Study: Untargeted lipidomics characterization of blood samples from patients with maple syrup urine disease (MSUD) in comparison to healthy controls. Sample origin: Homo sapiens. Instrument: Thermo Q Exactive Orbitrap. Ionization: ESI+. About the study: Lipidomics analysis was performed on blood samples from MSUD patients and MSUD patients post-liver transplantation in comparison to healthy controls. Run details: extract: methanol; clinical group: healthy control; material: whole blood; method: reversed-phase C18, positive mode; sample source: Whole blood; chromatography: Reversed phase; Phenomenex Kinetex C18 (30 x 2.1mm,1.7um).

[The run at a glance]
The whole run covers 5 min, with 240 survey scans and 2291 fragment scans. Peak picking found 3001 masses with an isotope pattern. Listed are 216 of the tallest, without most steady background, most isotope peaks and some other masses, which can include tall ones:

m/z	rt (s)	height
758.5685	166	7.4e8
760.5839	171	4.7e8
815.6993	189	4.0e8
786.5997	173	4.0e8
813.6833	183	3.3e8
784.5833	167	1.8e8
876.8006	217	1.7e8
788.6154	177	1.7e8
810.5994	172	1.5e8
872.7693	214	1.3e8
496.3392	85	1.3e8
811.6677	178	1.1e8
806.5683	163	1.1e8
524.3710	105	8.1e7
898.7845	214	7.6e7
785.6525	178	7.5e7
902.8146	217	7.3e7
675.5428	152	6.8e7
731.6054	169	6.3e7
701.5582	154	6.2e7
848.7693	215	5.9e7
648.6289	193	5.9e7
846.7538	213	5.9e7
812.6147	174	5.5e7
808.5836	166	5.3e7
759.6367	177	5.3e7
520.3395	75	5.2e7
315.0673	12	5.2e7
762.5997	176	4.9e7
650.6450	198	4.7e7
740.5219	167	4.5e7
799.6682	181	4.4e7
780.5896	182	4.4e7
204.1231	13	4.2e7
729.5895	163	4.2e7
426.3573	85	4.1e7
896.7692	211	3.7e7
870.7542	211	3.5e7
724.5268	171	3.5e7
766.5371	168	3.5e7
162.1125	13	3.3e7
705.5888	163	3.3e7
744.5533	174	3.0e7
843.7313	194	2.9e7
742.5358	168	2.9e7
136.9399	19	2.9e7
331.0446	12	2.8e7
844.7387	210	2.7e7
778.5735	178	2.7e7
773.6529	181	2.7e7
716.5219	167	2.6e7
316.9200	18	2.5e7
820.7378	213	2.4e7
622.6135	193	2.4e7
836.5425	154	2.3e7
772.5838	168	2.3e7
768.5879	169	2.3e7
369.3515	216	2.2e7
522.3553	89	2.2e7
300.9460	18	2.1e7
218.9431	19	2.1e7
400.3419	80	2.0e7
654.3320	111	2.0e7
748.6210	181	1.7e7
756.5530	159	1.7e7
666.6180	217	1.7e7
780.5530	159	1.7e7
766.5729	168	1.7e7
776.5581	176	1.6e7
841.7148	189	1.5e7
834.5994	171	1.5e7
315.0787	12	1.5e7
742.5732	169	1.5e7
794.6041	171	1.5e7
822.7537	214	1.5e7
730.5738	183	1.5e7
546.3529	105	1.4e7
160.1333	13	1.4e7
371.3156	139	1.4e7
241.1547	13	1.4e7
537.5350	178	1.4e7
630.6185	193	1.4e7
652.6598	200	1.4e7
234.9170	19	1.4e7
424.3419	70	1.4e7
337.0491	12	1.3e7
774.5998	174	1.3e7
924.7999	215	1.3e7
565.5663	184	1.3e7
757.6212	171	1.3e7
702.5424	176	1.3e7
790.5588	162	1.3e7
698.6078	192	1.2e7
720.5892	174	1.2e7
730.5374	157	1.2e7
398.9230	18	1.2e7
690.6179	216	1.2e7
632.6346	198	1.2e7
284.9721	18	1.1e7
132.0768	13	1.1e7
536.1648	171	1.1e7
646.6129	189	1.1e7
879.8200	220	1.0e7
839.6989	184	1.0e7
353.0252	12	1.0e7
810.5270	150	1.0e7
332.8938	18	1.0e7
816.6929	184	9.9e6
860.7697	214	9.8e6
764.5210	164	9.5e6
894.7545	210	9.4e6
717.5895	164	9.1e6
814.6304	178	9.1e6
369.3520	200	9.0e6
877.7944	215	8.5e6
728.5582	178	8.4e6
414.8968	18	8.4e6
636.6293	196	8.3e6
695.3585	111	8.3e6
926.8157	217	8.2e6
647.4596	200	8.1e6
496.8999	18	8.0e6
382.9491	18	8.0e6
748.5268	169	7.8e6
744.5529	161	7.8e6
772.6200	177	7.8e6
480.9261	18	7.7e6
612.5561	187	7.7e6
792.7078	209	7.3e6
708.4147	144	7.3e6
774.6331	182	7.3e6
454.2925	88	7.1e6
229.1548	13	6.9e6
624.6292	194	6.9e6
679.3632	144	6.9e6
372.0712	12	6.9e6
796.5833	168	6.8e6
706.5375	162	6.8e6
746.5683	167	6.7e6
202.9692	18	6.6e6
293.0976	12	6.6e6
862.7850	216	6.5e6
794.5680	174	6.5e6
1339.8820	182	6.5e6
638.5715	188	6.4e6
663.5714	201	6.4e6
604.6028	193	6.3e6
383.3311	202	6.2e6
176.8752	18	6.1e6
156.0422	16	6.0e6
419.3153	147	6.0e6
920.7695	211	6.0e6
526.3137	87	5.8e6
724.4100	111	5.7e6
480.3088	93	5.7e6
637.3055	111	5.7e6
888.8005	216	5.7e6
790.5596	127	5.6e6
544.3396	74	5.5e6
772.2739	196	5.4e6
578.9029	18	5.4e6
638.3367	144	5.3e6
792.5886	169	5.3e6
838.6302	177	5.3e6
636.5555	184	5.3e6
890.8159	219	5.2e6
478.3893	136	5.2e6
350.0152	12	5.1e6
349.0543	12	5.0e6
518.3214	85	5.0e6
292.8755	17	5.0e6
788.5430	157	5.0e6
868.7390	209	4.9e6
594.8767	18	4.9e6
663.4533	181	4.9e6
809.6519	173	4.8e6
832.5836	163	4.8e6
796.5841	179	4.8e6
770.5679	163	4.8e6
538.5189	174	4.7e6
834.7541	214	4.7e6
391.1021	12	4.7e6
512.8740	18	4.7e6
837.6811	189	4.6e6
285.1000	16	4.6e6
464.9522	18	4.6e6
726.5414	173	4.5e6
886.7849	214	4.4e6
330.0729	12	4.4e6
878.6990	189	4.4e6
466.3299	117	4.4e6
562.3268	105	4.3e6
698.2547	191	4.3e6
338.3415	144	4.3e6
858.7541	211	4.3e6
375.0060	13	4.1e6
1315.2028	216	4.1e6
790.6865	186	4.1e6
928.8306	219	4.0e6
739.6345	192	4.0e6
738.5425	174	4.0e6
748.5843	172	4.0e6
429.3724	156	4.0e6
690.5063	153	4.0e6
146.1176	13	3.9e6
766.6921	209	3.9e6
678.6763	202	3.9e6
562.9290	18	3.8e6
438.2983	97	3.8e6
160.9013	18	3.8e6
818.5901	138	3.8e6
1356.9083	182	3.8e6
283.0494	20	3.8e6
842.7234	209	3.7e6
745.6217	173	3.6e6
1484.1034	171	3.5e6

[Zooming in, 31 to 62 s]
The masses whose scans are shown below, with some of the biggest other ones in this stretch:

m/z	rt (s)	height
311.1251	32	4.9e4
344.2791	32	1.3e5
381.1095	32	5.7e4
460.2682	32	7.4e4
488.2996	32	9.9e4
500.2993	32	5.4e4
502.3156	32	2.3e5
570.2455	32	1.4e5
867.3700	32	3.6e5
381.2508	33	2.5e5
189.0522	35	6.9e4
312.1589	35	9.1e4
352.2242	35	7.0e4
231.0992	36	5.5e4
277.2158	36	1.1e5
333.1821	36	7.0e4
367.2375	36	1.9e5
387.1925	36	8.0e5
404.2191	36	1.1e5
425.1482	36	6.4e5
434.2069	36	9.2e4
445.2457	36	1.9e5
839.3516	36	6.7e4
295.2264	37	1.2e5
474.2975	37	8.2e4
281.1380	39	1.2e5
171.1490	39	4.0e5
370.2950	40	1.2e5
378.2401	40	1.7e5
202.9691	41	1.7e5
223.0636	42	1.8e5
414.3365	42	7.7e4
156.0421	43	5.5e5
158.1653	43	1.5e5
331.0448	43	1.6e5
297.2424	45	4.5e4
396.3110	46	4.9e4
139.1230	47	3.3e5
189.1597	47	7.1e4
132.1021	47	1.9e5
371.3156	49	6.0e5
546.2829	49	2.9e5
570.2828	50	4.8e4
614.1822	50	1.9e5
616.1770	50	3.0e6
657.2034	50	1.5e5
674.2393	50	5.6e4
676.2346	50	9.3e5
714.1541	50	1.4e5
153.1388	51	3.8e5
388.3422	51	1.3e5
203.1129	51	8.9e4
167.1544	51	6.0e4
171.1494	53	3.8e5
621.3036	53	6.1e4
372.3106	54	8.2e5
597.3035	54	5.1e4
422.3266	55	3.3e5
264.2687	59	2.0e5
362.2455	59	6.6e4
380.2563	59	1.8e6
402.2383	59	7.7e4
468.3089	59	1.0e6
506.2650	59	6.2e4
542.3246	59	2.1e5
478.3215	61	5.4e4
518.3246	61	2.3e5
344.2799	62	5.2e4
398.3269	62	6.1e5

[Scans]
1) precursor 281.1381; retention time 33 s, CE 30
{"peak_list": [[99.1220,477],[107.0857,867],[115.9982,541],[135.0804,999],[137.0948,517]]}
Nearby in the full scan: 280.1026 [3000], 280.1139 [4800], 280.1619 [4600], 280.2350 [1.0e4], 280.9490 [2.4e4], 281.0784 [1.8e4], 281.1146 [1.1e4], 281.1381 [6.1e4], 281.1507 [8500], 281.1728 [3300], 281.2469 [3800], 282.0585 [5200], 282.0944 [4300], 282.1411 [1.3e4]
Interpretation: Ion formula C15H21O5+; adduct and structure open. Confidence 0.90.
Fragment ions:
135.0804: C9H11O+
107.0857: C8H11+

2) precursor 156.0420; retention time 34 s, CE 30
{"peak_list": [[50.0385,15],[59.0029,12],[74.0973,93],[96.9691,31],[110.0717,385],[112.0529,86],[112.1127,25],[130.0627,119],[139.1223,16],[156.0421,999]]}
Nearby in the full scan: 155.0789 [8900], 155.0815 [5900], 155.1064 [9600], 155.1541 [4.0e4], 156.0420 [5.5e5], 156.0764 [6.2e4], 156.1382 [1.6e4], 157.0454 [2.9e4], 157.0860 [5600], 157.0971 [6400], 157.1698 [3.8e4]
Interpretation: Precursor loses CO2 to 112.0529.

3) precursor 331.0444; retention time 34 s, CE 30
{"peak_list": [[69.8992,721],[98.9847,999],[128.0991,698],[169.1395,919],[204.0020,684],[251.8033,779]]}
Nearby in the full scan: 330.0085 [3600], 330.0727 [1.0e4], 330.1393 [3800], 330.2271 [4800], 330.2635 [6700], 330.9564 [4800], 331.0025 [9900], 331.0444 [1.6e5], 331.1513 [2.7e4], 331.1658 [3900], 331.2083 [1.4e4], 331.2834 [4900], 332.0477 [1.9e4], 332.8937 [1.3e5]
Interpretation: Ion formula probably C10H12N4O7P+. This ion alone may not settle the call. Much of the strong signal is not assigned to this ion.

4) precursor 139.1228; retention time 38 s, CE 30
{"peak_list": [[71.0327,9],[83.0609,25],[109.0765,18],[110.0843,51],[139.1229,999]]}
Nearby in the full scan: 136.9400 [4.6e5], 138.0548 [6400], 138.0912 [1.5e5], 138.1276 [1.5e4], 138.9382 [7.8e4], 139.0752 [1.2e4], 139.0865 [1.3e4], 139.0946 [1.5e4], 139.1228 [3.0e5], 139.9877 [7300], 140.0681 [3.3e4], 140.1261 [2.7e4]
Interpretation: Likely formula C8H14N2 ([M+H]+, ion C8H15N2+). Confidence 0.81.
Fragment ions:
139.1229: C8H15N2+ precursor
109.0765: C6H9N2+
83.0609: C4H7N2+

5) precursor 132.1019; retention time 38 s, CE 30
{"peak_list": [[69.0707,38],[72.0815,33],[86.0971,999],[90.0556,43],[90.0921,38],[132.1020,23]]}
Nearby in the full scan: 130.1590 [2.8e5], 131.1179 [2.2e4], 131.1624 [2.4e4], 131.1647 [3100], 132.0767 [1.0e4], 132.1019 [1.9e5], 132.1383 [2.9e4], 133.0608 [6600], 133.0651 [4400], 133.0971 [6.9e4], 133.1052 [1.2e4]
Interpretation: Tentatively Leucine, CC(C)CC(N)C(=O)O or a related isomer (C6H13NO2, [M+H]+). Confidence 0.55. Class: Carboxylic acids and derivatives.
Fragment ions:
132.1020: C6H14NO2+ precursor
90.0556: C3H8NO2+
86.0971: C5H12N+

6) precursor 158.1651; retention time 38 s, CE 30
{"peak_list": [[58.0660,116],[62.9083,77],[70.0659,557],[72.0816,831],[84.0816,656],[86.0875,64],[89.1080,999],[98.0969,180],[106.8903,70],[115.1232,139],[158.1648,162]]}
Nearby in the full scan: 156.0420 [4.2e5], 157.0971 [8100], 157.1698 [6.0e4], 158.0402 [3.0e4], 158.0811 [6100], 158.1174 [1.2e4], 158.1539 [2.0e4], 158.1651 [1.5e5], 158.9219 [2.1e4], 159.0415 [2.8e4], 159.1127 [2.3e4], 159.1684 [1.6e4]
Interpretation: Likely formula C8H19N3 ([M+H]+, ion C8H20N3+). Confidence 0.96. Class: Organonitrogen compounds.
Chance of each structure for C8H19N3 [M+H]+:
0.15 NCC=CCNCCCCN (in silico)
0.03 CNCCCNCC=CCN (in silico)
0.82 not listed
Fragment ions:
158.1648: C8H20N3+ precursor
115.1232: C6H15N2+
98.0969: C6H12N+
89.1080: C4H13N2+
84.0816: C5H10N+
72.0816: C4H10N+
70.0659: C4H8N+
58.0660: C3H8N+

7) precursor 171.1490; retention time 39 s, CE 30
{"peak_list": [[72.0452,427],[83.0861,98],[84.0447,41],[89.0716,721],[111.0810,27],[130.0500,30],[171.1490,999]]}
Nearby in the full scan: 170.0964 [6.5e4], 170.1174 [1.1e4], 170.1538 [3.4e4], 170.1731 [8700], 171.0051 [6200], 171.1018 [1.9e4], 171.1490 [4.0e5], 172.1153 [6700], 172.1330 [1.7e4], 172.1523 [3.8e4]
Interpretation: Likely formula C9H18N2O ([M+H]+, ion C9H19N2O+). Confidence 0.90.
Chance of each structure for C9H18N2O [M+H]+:
0.28 3-Cyclohexyl-1,1-dimethylurea, CN(C)C(=O)NC1CCCCC1
0.72 not listed
Fragment ions:
171.1490: C9H19N2O+ precursor
89.0716: C3H9N2O+
84.0447: C4H6NO+
83.0861: C6H11+
72.0452: C3H6NO+

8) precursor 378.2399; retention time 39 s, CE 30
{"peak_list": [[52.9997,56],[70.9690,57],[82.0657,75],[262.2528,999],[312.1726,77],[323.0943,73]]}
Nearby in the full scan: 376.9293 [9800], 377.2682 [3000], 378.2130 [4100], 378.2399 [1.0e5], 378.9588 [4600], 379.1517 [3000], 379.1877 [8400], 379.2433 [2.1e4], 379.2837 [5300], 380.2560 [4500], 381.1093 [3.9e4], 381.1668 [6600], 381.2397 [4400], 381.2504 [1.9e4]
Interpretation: Ion formula probably C18H37NO5P+.

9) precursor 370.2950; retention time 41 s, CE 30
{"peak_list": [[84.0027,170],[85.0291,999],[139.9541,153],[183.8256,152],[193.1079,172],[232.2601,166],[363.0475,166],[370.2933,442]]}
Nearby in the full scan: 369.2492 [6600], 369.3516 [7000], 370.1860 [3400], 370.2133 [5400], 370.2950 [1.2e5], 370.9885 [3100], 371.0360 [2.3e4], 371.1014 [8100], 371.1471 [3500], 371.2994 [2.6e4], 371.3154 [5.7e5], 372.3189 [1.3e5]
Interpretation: Ion formula probably C21H40NO4+. Confidence 0.81.
Fragment ions:
370.2933: C21H40NO4+ precursor
85.0291: C4H5O2+

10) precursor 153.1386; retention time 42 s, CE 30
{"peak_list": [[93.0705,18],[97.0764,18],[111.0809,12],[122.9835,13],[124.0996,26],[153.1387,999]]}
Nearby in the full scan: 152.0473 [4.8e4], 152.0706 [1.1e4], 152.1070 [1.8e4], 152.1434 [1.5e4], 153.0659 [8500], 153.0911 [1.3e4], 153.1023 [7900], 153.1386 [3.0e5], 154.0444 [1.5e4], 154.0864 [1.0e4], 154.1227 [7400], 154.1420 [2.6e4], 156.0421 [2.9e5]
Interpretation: Ion formula C9H17N2+; adduct and structure open. Confidence 0.95.
Fragment ions:
153.1387: C9H17N2+ precursor
97.0764: C5H9N2+
93.0705: C7H9+

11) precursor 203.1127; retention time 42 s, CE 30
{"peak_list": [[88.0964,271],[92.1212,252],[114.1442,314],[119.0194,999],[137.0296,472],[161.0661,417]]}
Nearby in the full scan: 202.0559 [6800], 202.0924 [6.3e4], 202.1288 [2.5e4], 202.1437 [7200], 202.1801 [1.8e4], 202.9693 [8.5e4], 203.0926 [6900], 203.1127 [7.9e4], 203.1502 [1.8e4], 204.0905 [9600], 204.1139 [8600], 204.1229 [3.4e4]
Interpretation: Likely magnesium adduct ion: MgC8H19O4+. Confidence 0.80. The spectrum may be mixed.

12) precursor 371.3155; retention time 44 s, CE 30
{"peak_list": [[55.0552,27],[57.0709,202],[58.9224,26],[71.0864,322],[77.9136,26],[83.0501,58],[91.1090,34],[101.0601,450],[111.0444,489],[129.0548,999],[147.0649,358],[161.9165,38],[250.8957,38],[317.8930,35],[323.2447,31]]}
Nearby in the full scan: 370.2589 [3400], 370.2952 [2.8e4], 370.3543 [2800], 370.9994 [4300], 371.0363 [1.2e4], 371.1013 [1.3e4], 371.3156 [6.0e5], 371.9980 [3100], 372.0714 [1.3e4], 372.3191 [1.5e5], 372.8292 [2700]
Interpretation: [M+H]+ of Di(2-ethylhexyl) adipate (C22H42O4); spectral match. CCCCC(CC)COC(=O)CCCCC(=O)OCC(CC)CCCC. Compound class: Lipids and lipid-like molecules / Fatty Acyls.
Fragment ions:
129.0548: C6H9O3+
111.0444: C6H7O2+
101.0601: C5H9O2+
83.0501: C5H7O+
71.0864: C5H11+
57.0709: C4H9+
55.0552: C4H7+

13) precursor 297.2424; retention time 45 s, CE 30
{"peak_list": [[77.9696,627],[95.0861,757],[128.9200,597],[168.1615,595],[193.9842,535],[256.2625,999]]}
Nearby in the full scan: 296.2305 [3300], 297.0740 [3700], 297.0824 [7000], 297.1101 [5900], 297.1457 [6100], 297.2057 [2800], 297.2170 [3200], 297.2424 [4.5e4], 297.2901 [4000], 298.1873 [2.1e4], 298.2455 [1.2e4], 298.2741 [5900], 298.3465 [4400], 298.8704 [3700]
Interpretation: Ion formula probably C18H33O3+. Much of the strong signal is not assigned to this ion.

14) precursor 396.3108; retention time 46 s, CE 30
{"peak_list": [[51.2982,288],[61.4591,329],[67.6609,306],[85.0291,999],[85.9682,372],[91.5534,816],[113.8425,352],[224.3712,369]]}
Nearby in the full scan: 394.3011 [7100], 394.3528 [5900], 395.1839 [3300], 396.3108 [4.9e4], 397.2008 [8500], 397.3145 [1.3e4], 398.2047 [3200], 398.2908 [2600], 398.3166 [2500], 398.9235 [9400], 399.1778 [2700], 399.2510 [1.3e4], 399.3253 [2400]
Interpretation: Ion formula C23H42NO4+; adduct and structure open. Much of the strong signal is not assigned to this ion.

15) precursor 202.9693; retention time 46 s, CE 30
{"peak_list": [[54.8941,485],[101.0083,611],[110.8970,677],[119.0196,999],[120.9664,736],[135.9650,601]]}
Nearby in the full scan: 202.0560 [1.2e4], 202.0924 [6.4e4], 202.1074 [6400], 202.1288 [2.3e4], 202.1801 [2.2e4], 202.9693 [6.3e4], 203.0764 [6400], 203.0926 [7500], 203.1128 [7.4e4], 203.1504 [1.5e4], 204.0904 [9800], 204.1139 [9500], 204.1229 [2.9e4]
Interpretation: Reads as inorganic or metal-containing ion. Confidence 0.65. The spectrum may be mixed.

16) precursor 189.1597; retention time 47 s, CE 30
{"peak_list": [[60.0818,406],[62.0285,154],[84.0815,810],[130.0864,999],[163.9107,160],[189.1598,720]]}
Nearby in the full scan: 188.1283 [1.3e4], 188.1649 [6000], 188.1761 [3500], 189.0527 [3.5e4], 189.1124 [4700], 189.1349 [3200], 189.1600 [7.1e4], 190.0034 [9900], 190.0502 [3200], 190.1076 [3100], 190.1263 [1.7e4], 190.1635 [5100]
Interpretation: Ion formula C9H21N2O2+; adduct and structure open. Confidence 1.00. Class: Carboxylic acids and derivatives.
Fragment ions:
189.1598: C9H21N2O2+ precursor
130.0864: C6H12NO2+
84.0815: C5H10N+
60.0818: C3H10N+

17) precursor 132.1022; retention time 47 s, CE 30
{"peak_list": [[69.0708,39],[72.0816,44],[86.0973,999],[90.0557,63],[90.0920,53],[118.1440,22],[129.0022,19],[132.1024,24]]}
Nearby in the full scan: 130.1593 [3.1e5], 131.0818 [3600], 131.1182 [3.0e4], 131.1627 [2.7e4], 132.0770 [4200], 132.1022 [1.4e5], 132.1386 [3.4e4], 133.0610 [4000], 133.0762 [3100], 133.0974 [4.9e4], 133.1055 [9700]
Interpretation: Likely formula C6H13NO2 ([M+H]+, ion C6H14NO2+). Confidence 0.98. Class: Carboxylic acids and derivatives.
Chance of each structure for C6H13NO2 [M+H]+:
0.27 Leucine, CC(C)CC(N)C(=O)O
0.15 Isoleucine, CCC(C)C(N)C(=O)O
0.58 not listed
Fragment ions:
132.1024: C6H14NO2+ precursor
90.0920: C4H12NO+
90.0557: C3H8NO2+
86.0973: C5H12N+
72.0816: C4H10N+

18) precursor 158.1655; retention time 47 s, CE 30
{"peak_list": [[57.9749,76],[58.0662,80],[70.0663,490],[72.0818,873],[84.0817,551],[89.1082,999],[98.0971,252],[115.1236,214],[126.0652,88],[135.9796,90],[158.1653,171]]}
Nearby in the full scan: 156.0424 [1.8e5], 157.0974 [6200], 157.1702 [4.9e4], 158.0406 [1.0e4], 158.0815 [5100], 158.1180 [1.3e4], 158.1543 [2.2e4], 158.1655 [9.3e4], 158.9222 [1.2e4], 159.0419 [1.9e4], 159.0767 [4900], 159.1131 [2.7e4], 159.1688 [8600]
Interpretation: Likely formula C8H19N3 ([M+H]+, ion C8H20N3+). Confidence 0.96. Class: Organonitrogen compounds.
Chance of each structure for C8H19N3 [M+H]+:
0.15 NCC=CCNCCCCN (in silico)
0.03 CNCCCNCC=CCN (in silico)
0.82 not listed
Fragment ions:
158.1653: C8H20N3+ precursor
115.1236: C6H15N2+
98.0971: C6H12N+
89.1082: C4H13N2+
84.0817: C5H10N+
72.0818: C4H10N+
70.0663: C4H8N+
58.0662: C3H8N+

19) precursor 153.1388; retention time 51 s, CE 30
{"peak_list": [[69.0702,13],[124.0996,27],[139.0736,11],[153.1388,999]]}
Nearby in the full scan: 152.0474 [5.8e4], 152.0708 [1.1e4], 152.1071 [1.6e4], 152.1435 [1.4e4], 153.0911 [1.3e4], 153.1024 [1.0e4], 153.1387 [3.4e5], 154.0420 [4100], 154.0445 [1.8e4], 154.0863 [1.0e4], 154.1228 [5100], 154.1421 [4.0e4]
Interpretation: Ion formula C9H17N2+; adduct and structure open. Confidence 0.92.
Fragment ions:
153.1388: C9H17N2+ precursor
69.0702: C5H9+

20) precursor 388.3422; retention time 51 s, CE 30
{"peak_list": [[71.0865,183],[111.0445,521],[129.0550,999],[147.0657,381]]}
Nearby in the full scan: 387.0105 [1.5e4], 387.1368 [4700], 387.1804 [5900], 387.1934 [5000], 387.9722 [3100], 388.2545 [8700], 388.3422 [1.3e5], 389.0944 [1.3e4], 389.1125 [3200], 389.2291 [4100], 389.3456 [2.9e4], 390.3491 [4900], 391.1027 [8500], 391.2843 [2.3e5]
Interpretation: Best structure, with high confidence: Di(2-ethylhexyl) adipate, CCCCC(CC)COC(=O)CCCCC(=O)OCC(CC)CCCC (C22H42O4, [M+NH4]+). Confidence 0.92. Class: Fatty Acyls.
Chance of each structure for C22H42O4 [M+NH4]+:
0.92 Di(2-ethylhexyl) adipate, CCCCC(CC)COC(=O)CCCCC(=O)OCC(CC)CCCC
0.08 not listed
Fragment ions:
147.0657: C6H11O4+
129.0550: C6H9O3+
111.0445: C6H7O2+
71.0865: C5H11+

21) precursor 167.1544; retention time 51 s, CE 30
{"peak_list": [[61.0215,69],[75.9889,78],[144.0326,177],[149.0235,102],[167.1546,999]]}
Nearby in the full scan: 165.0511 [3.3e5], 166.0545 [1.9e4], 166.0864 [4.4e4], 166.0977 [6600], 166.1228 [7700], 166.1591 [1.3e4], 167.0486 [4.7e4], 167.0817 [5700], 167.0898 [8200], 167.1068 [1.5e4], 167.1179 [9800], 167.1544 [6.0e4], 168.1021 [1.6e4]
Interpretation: Ion formula probably C10H19N2+. The spectrum may be mixed.

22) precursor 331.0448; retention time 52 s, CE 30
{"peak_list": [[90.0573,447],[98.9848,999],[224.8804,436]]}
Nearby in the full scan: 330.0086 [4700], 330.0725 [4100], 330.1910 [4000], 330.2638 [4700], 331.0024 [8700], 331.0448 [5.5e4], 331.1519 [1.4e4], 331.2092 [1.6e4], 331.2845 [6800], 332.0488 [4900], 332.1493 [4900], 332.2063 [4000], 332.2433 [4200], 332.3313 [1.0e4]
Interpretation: Ion formula probably C10H12N4O7P+. This ion alone may not settle the call. Confidence 0.62.
Fragment ions:
98.9848: H4O4P+

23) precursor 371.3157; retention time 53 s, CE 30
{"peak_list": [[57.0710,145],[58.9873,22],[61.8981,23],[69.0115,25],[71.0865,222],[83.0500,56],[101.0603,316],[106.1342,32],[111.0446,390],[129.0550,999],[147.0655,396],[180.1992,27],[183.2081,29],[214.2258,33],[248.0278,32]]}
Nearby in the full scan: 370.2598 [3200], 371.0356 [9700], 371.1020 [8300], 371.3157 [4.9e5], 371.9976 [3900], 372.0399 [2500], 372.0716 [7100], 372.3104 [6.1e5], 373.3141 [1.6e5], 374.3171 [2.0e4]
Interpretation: Putatively Di(2-ethylhexyl) adipate (C22H42O4, [M+H]+): CCCCC(CC)COC(=O)CCCCC(=O)OCC(CC)CCCC. Belongs to Lipids and lipid-like molecules / Fatty Acyls.
Fragment ions:
147.0655: C6H11O4+
129.0550: C6H9O3+
111.0446: C6H7O2+
101.0603: C5H9O2+
83.0500: C5H7O+
71.0865: C5H11+
57.0710: C4H9+

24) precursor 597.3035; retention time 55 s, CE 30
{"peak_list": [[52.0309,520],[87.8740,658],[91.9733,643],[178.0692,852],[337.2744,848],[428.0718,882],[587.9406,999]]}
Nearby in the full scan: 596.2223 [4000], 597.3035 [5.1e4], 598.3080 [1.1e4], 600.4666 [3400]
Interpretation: Ion formula probably C27H50O12P+.

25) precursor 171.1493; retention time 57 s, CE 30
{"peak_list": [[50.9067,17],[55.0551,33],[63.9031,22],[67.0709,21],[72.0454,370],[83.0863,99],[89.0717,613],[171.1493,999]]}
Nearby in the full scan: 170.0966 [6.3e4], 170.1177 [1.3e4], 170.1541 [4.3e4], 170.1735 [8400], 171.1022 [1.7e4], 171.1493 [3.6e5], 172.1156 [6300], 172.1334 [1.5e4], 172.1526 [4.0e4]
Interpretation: Likely formula C9H18N2O ([M+H]+, ion C9H19N2O+). Confidence 0.90.
Chance of each structure for C9H18N2O [M+H]+:
0.28 3-Cyclohexyl-1,1-dimethylurea, CN(C)C(=O)NC1CCCCC1
0.72 not listed
Fragment ions:
171.1493: C9H19N2O+ precursor
89.0717: C3H9N2O+
83.0863: C6H11+
72.0454: C3H6NO+
55.0551: C4H7+

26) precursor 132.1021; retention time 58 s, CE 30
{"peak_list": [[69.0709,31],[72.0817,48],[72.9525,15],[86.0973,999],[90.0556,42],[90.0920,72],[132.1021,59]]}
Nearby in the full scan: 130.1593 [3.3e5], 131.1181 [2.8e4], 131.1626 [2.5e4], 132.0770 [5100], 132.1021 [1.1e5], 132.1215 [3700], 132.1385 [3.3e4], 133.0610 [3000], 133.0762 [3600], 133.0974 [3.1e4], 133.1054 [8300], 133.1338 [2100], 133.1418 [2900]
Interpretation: Likely formula C6H13NO2 ([M+H]+, ion C6H14NO2+). Confidence 0.99. Class: Carboxylic acids and derivatives.
Chance of each structure for C6H13NO2 [M+H]+:
0.27 Leucine, CC(C)CC(N)C(=O)O
0.15 Isoleucine, CCC(C)C(N)C(=O)O
0.58 not listed
Fragment ions:
132.1021: C6H14NO2+ precursor
90.0920: C4H12NO+
90.0556: C3H8NO2+
86.0973: C5H12N+
72.0817: C4H10N+

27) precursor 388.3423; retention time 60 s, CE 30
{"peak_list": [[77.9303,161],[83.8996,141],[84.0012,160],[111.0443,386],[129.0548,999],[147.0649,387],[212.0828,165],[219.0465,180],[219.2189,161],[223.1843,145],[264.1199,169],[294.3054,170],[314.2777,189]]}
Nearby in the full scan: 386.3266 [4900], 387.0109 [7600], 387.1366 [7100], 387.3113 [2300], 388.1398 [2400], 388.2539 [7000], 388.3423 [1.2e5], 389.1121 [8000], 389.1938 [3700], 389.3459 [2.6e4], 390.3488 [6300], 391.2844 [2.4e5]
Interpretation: Likely formula C22H42O4 ([M+NH4]+, ion C22H46NO4+).

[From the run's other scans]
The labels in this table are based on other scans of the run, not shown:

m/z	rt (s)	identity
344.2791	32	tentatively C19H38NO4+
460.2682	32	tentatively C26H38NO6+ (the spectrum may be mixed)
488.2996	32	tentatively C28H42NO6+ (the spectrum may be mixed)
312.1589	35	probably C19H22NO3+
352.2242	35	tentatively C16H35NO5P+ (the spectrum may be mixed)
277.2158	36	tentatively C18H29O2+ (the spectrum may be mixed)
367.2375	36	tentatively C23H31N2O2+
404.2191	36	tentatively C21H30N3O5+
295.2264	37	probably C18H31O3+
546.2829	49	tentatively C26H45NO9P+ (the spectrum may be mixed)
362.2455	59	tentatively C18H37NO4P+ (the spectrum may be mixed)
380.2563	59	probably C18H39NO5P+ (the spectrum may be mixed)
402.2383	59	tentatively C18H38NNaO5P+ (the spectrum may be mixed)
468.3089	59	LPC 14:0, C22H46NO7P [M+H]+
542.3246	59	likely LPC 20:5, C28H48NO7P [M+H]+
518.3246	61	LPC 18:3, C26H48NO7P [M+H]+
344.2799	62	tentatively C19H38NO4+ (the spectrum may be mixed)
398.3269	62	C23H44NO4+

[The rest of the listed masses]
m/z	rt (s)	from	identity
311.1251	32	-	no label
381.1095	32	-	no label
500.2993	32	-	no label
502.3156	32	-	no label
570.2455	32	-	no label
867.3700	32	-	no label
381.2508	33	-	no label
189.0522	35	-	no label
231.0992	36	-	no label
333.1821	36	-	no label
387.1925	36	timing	probably [M+H]+ of the molecule that gives 404.2191 (tentatively C21H26N2O5)
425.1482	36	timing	probably [M+K]+ of the molecule that gives 404.2191 (tentatively C21H26N2O5)
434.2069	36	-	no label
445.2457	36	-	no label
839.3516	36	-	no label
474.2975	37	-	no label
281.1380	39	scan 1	C15H21O5+
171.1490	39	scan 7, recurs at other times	probably C9H18N2O [M+H]+ (perhaps background, or a peak's tail)
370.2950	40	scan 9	tentatively C21H40NO4+
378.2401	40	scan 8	tentatively C18H37NO5P+
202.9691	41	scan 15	probably an inorganic or metal-containing ion
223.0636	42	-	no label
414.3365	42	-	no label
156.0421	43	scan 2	no label
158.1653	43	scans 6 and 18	probably C8H19N3 [M+H]+
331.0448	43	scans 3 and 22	tentatively C10H12N4O7P+ (the spectrum may be mixed)
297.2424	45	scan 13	tentatively C18H33O3+ (the spectrum may be mixed)
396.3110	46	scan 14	probably C23H42NO4+ (the spectrum may be mixed)
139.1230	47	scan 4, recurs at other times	probably C8H14N2 [M+H]+ (perhaps background, or a peak's tail)
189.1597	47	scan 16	C9H21N2O2+
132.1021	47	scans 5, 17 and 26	tentatively Leucine or an isomer, C6H13NO2 [M+H]+
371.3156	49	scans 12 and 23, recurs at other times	putatively Di(2-ethylhexyl) adipate, C22H42O4 [M+H]+, usually a lab contaminant (perhaps background, or a peak's tail)
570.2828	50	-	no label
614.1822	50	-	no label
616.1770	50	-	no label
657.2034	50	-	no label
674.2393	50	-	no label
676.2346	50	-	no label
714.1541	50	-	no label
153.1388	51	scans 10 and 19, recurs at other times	C9H17N2+ (perhaps background, or a peak's tail)
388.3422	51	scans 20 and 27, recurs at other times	Di(2-ethylhexyl) adipate, C22H42O4 [M+NH4]+, usually a lab contaminant (perhaps background, or a peak's tail)
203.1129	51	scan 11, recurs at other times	probably a magnesium adduct ion (perhaps background, or a peak's tail)
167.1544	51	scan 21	tentatively C10H19N2+ (the spectrum may be mixed)
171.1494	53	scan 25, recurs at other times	probably C9H18N2O [M+H]+ (perhaps background, or a peak's tail)
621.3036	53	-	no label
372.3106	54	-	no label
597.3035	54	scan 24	tentatively C27H50O12P+
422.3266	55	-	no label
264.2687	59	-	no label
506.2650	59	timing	probably [M+K]+ of the molecule that gives 468.3089 (LPC 14:0)
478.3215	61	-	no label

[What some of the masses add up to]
- At 36 s, 3 masses probably come from one molecule, C21H26N2O5: 404.2191 [M+NH4]+, 387.1925 [M+H]+ and 425.1482 [M+K]+.
- At 59 s, 2 masses probably come from one molecule, LPC 14:0 (C22H46NO7P): 468.3089 [M+H]+ and 506.2650 [M+K]+.